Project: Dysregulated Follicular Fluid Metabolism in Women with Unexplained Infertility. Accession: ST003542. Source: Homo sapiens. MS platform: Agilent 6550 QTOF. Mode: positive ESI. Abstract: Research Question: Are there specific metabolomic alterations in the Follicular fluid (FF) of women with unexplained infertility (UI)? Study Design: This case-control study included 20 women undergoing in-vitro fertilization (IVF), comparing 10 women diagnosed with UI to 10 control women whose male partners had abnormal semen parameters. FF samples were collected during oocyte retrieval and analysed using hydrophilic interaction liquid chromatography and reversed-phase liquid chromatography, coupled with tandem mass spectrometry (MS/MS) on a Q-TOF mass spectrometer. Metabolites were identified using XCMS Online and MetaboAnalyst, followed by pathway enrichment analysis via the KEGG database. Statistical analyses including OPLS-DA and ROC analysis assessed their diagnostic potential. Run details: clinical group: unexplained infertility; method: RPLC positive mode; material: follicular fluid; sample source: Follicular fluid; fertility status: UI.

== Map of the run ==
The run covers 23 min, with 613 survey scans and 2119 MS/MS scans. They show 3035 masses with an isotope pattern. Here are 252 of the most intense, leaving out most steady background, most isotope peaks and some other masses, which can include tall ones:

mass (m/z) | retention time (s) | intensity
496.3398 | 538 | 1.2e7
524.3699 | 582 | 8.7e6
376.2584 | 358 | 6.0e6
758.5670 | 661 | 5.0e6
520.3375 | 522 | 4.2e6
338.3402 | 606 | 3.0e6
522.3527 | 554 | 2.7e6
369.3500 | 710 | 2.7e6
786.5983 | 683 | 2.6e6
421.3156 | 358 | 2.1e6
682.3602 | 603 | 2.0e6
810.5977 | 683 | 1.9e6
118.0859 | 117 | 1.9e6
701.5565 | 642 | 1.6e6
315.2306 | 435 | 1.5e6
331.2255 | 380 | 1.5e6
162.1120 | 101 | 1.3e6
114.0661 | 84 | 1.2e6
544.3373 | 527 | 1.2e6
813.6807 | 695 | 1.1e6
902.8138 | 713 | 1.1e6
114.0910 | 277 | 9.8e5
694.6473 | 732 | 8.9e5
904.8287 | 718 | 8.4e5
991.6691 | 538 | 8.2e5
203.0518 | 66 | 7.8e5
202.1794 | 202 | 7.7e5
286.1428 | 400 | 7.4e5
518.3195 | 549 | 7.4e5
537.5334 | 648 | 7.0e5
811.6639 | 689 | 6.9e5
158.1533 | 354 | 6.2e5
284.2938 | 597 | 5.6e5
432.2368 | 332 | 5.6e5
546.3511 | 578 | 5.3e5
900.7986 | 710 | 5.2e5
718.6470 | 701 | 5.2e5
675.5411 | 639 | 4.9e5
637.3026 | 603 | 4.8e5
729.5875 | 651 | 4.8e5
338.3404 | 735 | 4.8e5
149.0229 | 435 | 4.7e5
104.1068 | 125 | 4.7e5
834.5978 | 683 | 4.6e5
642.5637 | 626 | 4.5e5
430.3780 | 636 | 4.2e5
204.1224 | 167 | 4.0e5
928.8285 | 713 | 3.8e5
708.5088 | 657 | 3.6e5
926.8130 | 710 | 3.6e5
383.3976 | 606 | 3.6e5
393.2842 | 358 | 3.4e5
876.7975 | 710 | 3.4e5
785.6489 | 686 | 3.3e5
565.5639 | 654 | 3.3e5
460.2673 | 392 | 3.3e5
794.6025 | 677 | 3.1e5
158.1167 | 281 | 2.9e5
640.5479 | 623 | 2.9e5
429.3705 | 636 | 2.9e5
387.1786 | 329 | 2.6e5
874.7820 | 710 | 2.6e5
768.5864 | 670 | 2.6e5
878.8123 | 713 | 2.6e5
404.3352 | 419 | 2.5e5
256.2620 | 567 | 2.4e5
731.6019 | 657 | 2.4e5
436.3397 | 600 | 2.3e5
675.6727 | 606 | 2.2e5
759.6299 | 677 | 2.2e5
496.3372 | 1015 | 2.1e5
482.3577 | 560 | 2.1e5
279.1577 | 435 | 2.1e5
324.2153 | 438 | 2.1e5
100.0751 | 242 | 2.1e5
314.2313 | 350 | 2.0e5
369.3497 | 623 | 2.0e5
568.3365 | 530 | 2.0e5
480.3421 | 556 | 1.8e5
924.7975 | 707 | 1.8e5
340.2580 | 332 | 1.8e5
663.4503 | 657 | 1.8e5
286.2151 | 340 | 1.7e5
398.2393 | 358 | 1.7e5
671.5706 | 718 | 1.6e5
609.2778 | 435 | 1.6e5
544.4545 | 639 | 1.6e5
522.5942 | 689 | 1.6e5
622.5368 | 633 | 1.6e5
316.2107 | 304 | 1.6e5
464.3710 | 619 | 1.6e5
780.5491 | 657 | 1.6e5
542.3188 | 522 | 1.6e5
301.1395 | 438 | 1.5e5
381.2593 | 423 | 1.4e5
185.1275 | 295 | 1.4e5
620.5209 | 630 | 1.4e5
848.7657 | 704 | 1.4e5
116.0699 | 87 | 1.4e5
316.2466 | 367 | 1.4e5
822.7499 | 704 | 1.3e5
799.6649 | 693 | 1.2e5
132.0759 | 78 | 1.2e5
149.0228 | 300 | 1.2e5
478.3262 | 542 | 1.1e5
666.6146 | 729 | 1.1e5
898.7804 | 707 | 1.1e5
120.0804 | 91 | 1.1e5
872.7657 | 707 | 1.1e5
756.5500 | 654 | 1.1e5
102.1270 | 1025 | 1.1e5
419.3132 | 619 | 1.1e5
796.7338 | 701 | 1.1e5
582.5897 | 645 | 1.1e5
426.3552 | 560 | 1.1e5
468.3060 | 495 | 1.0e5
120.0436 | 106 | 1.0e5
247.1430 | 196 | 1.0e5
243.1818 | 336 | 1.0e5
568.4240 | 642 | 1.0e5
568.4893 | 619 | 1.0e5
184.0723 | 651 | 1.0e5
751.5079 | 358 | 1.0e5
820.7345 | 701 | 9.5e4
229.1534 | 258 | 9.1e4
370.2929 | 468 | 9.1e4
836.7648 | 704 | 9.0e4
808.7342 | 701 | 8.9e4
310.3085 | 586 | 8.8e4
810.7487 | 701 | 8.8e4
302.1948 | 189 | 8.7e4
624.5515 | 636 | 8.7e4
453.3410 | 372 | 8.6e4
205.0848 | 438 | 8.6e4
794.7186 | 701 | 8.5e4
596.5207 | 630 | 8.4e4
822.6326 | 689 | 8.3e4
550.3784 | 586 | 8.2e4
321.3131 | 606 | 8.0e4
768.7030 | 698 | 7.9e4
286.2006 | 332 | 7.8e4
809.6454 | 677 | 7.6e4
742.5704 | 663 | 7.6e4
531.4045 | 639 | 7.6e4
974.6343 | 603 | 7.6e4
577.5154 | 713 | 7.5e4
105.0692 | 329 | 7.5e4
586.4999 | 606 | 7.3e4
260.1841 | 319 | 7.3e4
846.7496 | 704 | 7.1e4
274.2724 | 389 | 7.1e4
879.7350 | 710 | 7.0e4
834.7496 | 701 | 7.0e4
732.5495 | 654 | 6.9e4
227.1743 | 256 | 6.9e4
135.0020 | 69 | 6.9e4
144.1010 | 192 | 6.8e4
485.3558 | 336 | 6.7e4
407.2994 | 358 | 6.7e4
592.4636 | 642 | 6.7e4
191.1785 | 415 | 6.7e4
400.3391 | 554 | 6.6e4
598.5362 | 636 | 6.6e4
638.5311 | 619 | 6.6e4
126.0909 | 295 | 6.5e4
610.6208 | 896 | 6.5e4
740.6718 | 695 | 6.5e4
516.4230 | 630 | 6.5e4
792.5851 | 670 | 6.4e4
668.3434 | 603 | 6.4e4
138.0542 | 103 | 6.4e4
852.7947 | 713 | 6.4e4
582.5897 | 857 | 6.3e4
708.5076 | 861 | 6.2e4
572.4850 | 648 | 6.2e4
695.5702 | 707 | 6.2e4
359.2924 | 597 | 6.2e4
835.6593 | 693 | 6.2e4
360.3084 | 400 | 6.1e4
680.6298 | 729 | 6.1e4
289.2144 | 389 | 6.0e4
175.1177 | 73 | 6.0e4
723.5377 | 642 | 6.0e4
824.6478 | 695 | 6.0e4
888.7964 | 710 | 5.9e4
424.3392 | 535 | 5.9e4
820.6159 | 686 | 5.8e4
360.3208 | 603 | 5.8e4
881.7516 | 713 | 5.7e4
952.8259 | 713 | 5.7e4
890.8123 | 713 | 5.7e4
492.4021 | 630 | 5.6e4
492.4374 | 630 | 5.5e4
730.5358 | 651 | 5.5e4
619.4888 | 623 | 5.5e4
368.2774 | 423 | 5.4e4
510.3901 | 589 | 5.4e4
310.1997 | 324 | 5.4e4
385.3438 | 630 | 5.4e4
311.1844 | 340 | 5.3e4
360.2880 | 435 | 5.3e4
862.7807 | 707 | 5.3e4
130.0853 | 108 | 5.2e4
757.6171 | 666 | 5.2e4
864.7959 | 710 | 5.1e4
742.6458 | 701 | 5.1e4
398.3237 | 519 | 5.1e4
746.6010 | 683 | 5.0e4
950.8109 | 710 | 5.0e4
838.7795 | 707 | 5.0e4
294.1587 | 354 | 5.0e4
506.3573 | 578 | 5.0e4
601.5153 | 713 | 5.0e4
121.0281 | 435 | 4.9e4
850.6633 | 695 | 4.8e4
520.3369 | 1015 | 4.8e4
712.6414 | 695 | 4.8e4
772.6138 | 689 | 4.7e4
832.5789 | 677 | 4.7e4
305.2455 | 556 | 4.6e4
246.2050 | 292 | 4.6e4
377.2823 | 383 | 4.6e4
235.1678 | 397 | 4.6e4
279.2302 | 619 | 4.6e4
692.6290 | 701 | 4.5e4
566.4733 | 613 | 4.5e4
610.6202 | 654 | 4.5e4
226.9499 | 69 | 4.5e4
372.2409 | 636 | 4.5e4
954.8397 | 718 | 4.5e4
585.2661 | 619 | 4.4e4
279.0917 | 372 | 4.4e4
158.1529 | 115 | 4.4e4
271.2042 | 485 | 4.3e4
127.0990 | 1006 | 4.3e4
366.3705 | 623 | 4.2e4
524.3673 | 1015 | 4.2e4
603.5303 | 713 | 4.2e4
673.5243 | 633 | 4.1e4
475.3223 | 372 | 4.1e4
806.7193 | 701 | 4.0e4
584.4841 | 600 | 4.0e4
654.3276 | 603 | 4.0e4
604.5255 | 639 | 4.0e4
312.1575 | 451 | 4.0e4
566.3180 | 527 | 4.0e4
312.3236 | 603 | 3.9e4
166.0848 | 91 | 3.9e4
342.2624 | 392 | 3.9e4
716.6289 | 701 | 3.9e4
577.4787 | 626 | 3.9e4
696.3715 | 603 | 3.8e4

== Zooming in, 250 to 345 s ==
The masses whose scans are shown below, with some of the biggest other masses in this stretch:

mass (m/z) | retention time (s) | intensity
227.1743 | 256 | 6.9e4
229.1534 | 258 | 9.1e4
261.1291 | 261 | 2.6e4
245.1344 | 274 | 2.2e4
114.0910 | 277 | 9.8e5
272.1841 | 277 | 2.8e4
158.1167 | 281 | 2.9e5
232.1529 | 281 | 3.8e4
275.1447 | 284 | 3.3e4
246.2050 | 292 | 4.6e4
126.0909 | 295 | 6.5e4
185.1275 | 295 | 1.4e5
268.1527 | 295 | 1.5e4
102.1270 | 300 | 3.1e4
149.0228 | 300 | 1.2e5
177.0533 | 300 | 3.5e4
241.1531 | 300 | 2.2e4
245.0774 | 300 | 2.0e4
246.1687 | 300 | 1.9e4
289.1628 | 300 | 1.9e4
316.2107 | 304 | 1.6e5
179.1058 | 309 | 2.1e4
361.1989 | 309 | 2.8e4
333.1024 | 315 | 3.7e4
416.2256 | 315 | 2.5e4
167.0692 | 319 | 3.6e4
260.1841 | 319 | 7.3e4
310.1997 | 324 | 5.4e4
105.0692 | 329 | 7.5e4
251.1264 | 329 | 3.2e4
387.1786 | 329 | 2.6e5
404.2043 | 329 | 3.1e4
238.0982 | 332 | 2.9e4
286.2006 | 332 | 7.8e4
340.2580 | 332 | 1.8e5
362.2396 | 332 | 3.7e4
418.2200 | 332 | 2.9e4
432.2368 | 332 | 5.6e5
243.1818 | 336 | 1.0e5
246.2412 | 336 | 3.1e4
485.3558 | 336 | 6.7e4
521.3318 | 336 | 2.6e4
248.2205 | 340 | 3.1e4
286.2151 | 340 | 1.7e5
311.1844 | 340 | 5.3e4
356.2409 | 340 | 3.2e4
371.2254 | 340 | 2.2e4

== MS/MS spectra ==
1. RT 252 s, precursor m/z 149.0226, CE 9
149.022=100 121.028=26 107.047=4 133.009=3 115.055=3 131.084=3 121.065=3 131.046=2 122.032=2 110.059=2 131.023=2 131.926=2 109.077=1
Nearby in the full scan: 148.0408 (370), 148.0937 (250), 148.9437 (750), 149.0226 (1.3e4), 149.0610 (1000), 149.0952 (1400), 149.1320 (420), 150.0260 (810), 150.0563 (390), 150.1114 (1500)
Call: Ion formula probably C8H5O3+. (p = 0.81).
Peaks: m/z 149.022 C8H5O3+ precursor; m/z 121.028 C7H5O2+ loss of CO

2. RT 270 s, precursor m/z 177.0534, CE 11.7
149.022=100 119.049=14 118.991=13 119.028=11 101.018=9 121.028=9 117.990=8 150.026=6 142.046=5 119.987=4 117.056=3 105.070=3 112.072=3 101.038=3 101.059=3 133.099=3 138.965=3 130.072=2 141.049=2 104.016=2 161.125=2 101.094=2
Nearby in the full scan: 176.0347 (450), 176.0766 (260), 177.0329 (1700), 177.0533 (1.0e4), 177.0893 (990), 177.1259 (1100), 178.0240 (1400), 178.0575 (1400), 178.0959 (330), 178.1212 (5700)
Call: Ion formula probably C10H9O3+. This spectrum alone may not be enough to confirm it. (p = 0.78).
Peaks: m/z 149.022 C8H5O3+ loss of C2H4; m/z 121.028 C7H5O2+ loss of C3H4O; m/z 119.049 C8H7O+ loss of C2H2O2
Possible structures for C10H10O4 [M+H-H2O]+ (probability): Monoethyl phthalate, CCOC(=O)c1ccccc1C(=O)O: 54%; something else: 46%

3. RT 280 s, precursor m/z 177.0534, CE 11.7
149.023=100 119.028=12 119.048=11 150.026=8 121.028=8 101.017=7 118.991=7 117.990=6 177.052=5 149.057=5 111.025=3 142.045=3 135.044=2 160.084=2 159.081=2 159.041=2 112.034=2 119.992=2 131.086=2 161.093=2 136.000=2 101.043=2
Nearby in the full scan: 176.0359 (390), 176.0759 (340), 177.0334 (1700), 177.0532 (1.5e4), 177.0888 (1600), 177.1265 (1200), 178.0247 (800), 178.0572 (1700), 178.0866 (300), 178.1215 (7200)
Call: Tentatively Monoethyl phthalate, CCOC(=O)c1ccccc1C(=O)O (C10H10O4, [M+H-H2O]+). This spectrum alone may not be enough to confirm it. (p = 0.51).
Peaks: m/z 177.052 C10H9O3+ precursor; m/z 149.023 C8H5O3+ loss of C2H4; m/z 121.028 C7H5O2+ loss of C3H4O; m/z 119.048 C8H7O+ loss of C2H2O2
Possible structures for C10H10O4 [M+H-H2O]+ (probability): Monoethyl phthalate, CCOC(=O)c1ccccc1C(=O)O: 51%; something else: 49%

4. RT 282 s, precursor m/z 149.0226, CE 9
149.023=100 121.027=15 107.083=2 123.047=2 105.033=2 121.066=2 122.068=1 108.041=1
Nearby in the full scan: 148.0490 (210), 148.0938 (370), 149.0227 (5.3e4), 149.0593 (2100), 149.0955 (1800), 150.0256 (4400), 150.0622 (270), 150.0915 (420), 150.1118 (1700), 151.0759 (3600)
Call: Ion formula probably C8H5O3+. This spectrum alone may not be enough to confirm it. (p = 0.84).
Peaks: m/z 149.023 C8H5O3+ precursor; m/z 121.027 C7H5O2+ loss of CO; m/z 105.033 C7H5O+ loss of CO2

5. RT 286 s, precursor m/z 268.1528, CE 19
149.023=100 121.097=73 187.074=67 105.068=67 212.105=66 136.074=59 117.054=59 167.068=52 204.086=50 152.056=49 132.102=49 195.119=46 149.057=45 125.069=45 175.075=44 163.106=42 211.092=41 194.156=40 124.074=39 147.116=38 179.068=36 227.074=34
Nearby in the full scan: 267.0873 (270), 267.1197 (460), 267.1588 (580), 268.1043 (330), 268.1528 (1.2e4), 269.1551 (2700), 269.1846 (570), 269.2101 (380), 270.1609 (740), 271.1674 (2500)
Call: Low-mass fragments fit 147.116 C11H15+, 132.102 C6H14NO2+, 117.054 C5H9O3+.

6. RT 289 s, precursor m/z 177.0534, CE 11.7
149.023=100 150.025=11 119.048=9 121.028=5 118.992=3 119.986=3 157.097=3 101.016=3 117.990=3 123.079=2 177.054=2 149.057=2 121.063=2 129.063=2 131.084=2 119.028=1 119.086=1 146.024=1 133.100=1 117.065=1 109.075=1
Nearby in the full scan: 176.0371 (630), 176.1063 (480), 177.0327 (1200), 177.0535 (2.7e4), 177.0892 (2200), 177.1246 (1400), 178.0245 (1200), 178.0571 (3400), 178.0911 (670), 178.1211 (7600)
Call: Ion formula probably C10H9O3+. This spectrum alone may not be enough to confirm it. (p = 0.77).
Peaks: m/z 177.054 C10H9O3+ precursor; m/z 149.023 C8H5O3+ loss of C2H4; m/z 121.028 C7H5O2+ loss of C3H4O; m/z 119.048 C8H7O+ loss of C2H2O2
Possible structures for C10H10O4 [M+H-H2O]+ (probability): Monoethyl phthalate, CCOC(=O)c1ccccc1C(=O)O: 54%; something else: 46%

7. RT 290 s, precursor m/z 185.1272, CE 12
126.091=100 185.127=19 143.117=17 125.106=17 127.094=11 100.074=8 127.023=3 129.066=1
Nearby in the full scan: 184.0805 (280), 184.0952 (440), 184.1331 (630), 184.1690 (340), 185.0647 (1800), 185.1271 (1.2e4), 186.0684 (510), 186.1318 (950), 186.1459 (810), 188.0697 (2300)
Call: Likely formula C9H16N2O2 ([M+H]+, ion C9H17N2O2+). (p = 0.72).
Peaks: m/z 185.127 C9H17N2O2+ precursor; m/z 143.117 C7H15N2O+ loss of C2H2O; m/z 126.091 C7H12NO+ loss of C2H5NO; m/z 125.106 C7H13N2+ loss of C2H4O2; m/z 100.074 C5H10NO+ loss of C4H7NO
Possible structures for C9H16N2O2 [M+H]+ (probability): N-[3-(2-oxopyrrolidin-1-yl)propyl]acetamide, CC(=O)NCCCN1CCCC1=O: 15%; something else: 85%

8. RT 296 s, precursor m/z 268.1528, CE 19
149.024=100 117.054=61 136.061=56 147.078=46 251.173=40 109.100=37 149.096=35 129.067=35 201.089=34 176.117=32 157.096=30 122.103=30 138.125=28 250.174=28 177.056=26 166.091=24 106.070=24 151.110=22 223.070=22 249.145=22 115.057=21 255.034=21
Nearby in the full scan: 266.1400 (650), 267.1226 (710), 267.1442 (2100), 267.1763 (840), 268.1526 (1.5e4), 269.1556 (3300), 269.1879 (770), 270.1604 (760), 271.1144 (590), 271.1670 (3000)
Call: Ion formula probably C14H22NO4+. Some main peaks are unassigned, so the spectrum may be mixed.

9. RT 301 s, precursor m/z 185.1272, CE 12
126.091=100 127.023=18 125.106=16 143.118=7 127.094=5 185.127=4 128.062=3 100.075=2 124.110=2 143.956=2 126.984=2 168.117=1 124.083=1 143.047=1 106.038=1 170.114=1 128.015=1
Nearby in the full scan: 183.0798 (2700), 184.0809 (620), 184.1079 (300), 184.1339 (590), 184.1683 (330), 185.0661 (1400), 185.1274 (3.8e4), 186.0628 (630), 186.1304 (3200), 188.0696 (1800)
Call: Ion formula probably C9H17N2O2+. A better scan would help confirm this. (p = 0.72).
Peaks: m/z 185.127 C9H17N2O2+ precursor; m/z 126.091 C7H12NO+ loss of C2H5NO; m/z 125.106 C7H13N2+ loss of C2H4O2

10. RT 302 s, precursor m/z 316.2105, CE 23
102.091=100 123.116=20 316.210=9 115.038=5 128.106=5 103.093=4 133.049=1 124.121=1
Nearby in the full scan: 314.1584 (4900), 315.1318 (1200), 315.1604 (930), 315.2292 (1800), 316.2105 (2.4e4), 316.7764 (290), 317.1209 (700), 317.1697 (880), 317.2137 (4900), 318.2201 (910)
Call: Likely formula C16H29NO5 ([M+H]+, ion C16H30NO5+). (p = 0.91). Likely class: Fatty Acyls.
Peaks: m/z 316.210 C16H30NO5+ precursor; m/z 128.106 C7H14NO+; m/z 123.116 C9H15+; m/z 115.038 C5H7O3+; m/z 102.091 C5H12NO+
Possible structures for C16H29NO5 [M+H]+ (probability): COC(=O)CCC(=O)OCCN1C(C)(C)CC(O)CC1(C)C: 11%; CC1(C)CC(OC(=O)CCCC(=O)O)CC(C)(C)N1CCO (in silico): 3%; COC(=O)CCC(=O)OC1CC(C)(C)N(CCO)C(C)(C)C1 (in silico): 3%; something else: 83%

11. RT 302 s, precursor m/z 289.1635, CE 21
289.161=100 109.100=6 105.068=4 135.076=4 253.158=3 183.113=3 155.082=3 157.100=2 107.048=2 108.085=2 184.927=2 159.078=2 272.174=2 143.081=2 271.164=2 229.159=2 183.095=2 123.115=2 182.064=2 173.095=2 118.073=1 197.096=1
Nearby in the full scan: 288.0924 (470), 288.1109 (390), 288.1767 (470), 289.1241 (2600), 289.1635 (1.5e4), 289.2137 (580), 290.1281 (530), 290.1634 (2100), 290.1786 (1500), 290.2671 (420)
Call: Precursor loses C6H12O6 to 109.100. Low-mass fragments fit 109.100 C8H13+.

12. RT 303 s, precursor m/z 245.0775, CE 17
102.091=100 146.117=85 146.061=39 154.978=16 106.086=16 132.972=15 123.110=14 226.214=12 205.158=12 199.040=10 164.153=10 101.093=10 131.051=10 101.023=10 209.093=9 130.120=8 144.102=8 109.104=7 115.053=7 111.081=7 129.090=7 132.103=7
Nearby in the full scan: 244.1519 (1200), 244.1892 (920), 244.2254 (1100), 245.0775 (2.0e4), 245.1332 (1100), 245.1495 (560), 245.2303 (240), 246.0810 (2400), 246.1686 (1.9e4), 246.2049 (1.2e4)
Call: Low-mass fragments fit 102.091 C5H12NO+.

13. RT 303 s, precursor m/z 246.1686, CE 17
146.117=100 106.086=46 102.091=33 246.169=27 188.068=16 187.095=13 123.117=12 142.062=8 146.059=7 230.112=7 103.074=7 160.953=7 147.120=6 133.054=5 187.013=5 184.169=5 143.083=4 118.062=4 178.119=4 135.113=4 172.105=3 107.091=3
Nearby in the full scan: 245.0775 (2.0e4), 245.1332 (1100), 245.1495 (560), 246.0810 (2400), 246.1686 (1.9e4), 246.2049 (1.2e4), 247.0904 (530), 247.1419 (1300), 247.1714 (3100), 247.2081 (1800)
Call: Ion formula C12H24NO4+; adduct and structure open. (p = 0.96).
Peaks: m/z 246.169 C12H24NO4+ precursor; m/z 187.095 C9H15O4+ loss of C3H9N; m/z 184.169 C11H22NO+ loss of CH2O3; m/z 146.117 C7H16NO2+; m/z 123.117 C9H15+; m/z 106.086 C4H12NO2+; m/z 103.074 C5H11O2+; m/z 102.091 C5H12NO+

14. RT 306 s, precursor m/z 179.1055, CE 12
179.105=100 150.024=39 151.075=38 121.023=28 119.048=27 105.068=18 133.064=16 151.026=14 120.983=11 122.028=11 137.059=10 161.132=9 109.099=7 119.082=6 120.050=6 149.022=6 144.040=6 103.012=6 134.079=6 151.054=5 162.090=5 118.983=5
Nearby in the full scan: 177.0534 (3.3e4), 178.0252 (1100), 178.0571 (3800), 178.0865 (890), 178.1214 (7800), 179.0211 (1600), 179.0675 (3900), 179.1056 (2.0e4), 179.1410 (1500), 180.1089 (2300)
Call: Ion formula probably C11H15O2+. This spectrum alone may not be enough to confirm it.

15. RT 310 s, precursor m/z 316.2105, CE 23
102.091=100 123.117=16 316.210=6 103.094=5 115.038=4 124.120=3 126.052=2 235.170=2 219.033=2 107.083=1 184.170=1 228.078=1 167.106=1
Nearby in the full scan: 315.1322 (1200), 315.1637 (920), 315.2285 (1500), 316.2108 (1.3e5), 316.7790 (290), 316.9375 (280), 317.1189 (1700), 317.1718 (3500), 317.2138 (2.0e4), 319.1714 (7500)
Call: Tentatively COC(=O)CCC(=O)OCCN1C(C)(C)CC(O)CC1(C)C (C16H29NO5, [M+H]+). A better scan would help confirm this. (p = 0.56).
Peaks: m/z 316.210 C16H30NO5+ precursor; m/z 115.038 C5H7O3+; m/z 102.091 C5H12NO+
Possible structures for C16H29NO5 [M+H]+ (probability): COC(=O)CCC(=O)OCCN1C(C)(C)CC(O)CC1(C)C: 56%; C=C(CC(=O)OC)OOCCN1C(C)(C)CC(O)CC1(C)C: 6%; COC(=O)CCC(=O)OCCN1C(C)(C)CCC(O)C1(C)C: 5%; something else: 33%

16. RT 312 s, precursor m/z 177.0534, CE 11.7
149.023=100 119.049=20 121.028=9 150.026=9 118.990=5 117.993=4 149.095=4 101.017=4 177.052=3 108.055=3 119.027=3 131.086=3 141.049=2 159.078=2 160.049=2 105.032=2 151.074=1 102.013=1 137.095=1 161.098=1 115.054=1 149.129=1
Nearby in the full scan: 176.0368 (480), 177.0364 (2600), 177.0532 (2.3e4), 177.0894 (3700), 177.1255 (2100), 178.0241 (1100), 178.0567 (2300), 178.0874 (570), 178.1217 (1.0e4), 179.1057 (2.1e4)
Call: Ion formula probably C10H9O3+. This spectrum alone may not be enough to confirm it. (p = 0.75).
Peaks: m/z 177.052 C10H9O3+ precursor; m/z 149.023 C8H5O3+ loss of C2H4; m/z 121.028 C7H5O2+ loss of C3H4O; m/z 119.049 C8H7O+ loss of C2H2O2
Possible structures for C10H10O4 [M+H-H2O]+ (probability): Monoethyl phthalate, CCOC(=O)c1ccccc1C(=O)O: 47%; something else: 53%

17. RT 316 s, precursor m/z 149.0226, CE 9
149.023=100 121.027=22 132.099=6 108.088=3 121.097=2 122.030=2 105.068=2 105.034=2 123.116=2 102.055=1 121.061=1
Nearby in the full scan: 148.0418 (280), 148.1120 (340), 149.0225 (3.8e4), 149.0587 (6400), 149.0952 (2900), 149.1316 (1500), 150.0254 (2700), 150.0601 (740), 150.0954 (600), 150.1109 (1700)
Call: Ion formula C8H5O3+; adduct and structure open. A better scan would help confirm this. (p = 0.98).
Peaks: m/z 149.023 C8H5O3+ precursor; m/z 121.027 C7H5O2+ loss of CO

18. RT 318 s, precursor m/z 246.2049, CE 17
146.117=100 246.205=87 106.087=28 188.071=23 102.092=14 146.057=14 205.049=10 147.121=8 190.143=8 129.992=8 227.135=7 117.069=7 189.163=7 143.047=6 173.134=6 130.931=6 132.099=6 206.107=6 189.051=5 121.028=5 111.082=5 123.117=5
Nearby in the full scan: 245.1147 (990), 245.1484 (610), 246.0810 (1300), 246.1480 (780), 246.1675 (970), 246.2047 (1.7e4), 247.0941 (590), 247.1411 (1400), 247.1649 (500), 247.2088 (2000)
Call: Ion formula probably C13H28NO3+. (p = 0.87).
Peaks: m/z 246.205 C13H28NO3+ precursor; m/z 190.143 C9H20NO3+ loss of C4H8; m/z 146.117 C7H16NO2+; m/z 117.069 C9H9+; m/z 106.087 C4H12NO2+; m/z 102.092 C5H12NO+

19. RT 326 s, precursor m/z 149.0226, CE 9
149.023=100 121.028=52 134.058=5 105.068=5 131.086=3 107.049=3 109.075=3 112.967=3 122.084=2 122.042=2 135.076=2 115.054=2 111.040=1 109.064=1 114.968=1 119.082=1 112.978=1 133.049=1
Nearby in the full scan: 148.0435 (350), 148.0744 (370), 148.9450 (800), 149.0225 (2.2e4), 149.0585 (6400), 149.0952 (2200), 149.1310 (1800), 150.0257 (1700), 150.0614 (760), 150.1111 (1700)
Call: Ion formula C8H5O3+; adduct and structure open. (p = 0.92).
Peaks: m/z 149.023 C8H5O3+ precursor; m/z 121.028 C7H5O2+ loss of CO

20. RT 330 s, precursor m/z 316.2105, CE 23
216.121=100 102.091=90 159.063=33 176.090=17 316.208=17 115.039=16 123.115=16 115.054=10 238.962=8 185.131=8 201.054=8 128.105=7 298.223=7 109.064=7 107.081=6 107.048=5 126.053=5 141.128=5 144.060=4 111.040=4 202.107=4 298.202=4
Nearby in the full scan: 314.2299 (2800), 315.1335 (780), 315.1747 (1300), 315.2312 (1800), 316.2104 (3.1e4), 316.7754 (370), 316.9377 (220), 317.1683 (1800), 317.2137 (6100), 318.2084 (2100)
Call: Tentatively COC(=O)CCC(=O)OCCN1C(C)(C)CC(O)CC1(C)C (C16H29NO5, [M+H]+). A better scan would help confirm this. (p = 0.56).
Peaks: m/z 316.208 C16H30NO5+ precursor; m/z 216.121 C10H18NO4+; m/z 202.107 C9H16NO4+; m/z 185.131 C14H17+; m/z 128.105 C7H14NO+; m/z 115.054 C9H7+; m/z 115.039 C5H7O3+; m/z 109.064 C7H9O+; m/z 107.048 C7H7O+; m/z 102.091 C5H12NO+
Possible structures for C16H29NO5 [M+H]+ (probability): COC(=O)CCC(=O)OCCN1C(C)(C)CC(O)CC1(C)C: 56%; C=C(CC(=O)OC)OOCCN1C(C)(C)CC(O)CC1(C)C: 6%; COC(=O)CCC(=O)OCCN1C(C)(C)CCC(O)C1(C)C: 5%; something else: 33%

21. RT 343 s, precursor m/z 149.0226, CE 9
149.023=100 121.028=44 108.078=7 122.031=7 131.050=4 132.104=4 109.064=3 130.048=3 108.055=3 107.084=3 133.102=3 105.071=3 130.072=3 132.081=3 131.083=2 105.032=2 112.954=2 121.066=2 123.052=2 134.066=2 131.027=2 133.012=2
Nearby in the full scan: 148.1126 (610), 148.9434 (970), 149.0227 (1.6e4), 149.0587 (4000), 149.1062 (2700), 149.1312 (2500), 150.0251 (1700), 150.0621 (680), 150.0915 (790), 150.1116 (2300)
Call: Ion formula C8H5O3+; adduct and structure open. (p = 0.99). Likely class: Benzofurans.
Peaks: m/z 149.023 C8H5O3+ precursor; m/z 121.028 C7H5O2+ loss of CO; m/z 105.032 C7H5O+ loss of CO2

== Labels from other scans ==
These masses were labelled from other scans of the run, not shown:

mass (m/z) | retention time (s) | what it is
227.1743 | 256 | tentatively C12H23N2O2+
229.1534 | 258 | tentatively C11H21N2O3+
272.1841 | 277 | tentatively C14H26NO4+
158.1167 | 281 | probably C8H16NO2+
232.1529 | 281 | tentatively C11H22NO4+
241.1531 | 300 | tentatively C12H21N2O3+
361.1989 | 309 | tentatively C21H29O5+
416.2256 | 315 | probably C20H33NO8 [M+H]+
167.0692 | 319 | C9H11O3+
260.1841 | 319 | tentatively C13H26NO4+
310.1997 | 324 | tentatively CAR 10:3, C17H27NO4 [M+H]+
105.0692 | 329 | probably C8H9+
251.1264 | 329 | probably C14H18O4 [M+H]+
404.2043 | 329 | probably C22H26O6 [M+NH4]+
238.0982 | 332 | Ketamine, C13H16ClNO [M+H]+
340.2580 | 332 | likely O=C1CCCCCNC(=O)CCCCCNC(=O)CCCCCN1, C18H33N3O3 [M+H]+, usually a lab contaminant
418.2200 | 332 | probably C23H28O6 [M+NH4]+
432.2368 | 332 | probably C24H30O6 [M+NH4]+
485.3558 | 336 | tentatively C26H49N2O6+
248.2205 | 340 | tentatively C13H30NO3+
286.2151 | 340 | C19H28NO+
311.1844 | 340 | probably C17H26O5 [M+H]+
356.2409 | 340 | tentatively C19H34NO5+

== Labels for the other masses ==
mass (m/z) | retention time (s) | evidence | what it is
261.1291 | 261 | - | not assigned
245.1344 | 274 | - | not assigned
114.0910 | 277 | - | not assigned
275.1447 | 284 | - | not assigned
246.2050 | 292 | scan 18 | tentatively C13H28NO3+
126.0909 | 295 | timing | probably an in-source fragment of the molecule that gives 185.1275 (C9H16N2O2)
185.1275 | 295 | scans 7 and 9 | probably C9H16N2O2 [M+H]+
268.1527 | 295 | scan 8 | tentatively C14H22NO4+ (the spectrum may be mixed)
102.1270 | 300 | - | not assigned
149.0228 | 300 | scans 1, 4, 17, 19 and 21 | tentatively C8H5O3+
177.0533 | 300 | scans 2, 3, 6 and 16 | tentatively Monoethyl phthalate, C10H10O4 [M+H-H2O]+, usually a lab contaminant
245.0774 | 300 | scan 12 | not assigned
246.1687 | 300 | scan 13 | C12H24NO4+
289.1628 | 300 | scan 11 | not assigned
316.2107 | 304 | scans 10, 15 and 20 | tentatively COC(=O)CCC(=O)OCCN1C(C)(C)CC(O)CC1(C)C, C16H29NO5 [M+H]+, usually a lab contaminant
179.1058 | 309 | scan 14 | tentatively C11H15O2+
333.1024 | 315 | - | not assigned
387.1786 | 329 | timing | probably [M+H]+ of the molecule that gives 404.2043 (C22H26O6)
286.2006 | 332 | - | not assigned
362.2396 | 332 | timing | probably [M+Na]+ of the molecule that gives 340.2580 (likely O=C1CCCCCNC(=O)CCCCCNC(=O)CCCCCN1), usually a lab contaminant
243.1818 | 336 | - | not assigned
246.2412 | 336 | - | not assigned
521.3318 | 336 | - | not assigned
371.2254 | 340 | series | likely an ethoxylated polymer, in a series 44.026 Da apart in neutral mass

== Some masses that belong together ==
- At 295 s, 2 masses probably come from one molecule, C9H16N2O2: 185.1275 [M+H]+ and 126.0909 fragment.
- At 329 s, 2 masses probably come from one molecule, C22H26O6: 404.2043 [M+NH4]+ and 387.1786 [M+H]+.
- At 332 s, 2 masses probably come from one molecule, likely O=C1CCCCCNC(=O)CCCCCNC(=O)CCCCCN1 (C18H33N3O3), usually a lab contaminant: 340.2580 [M+H]+ and 362.2396 [M+Na]+.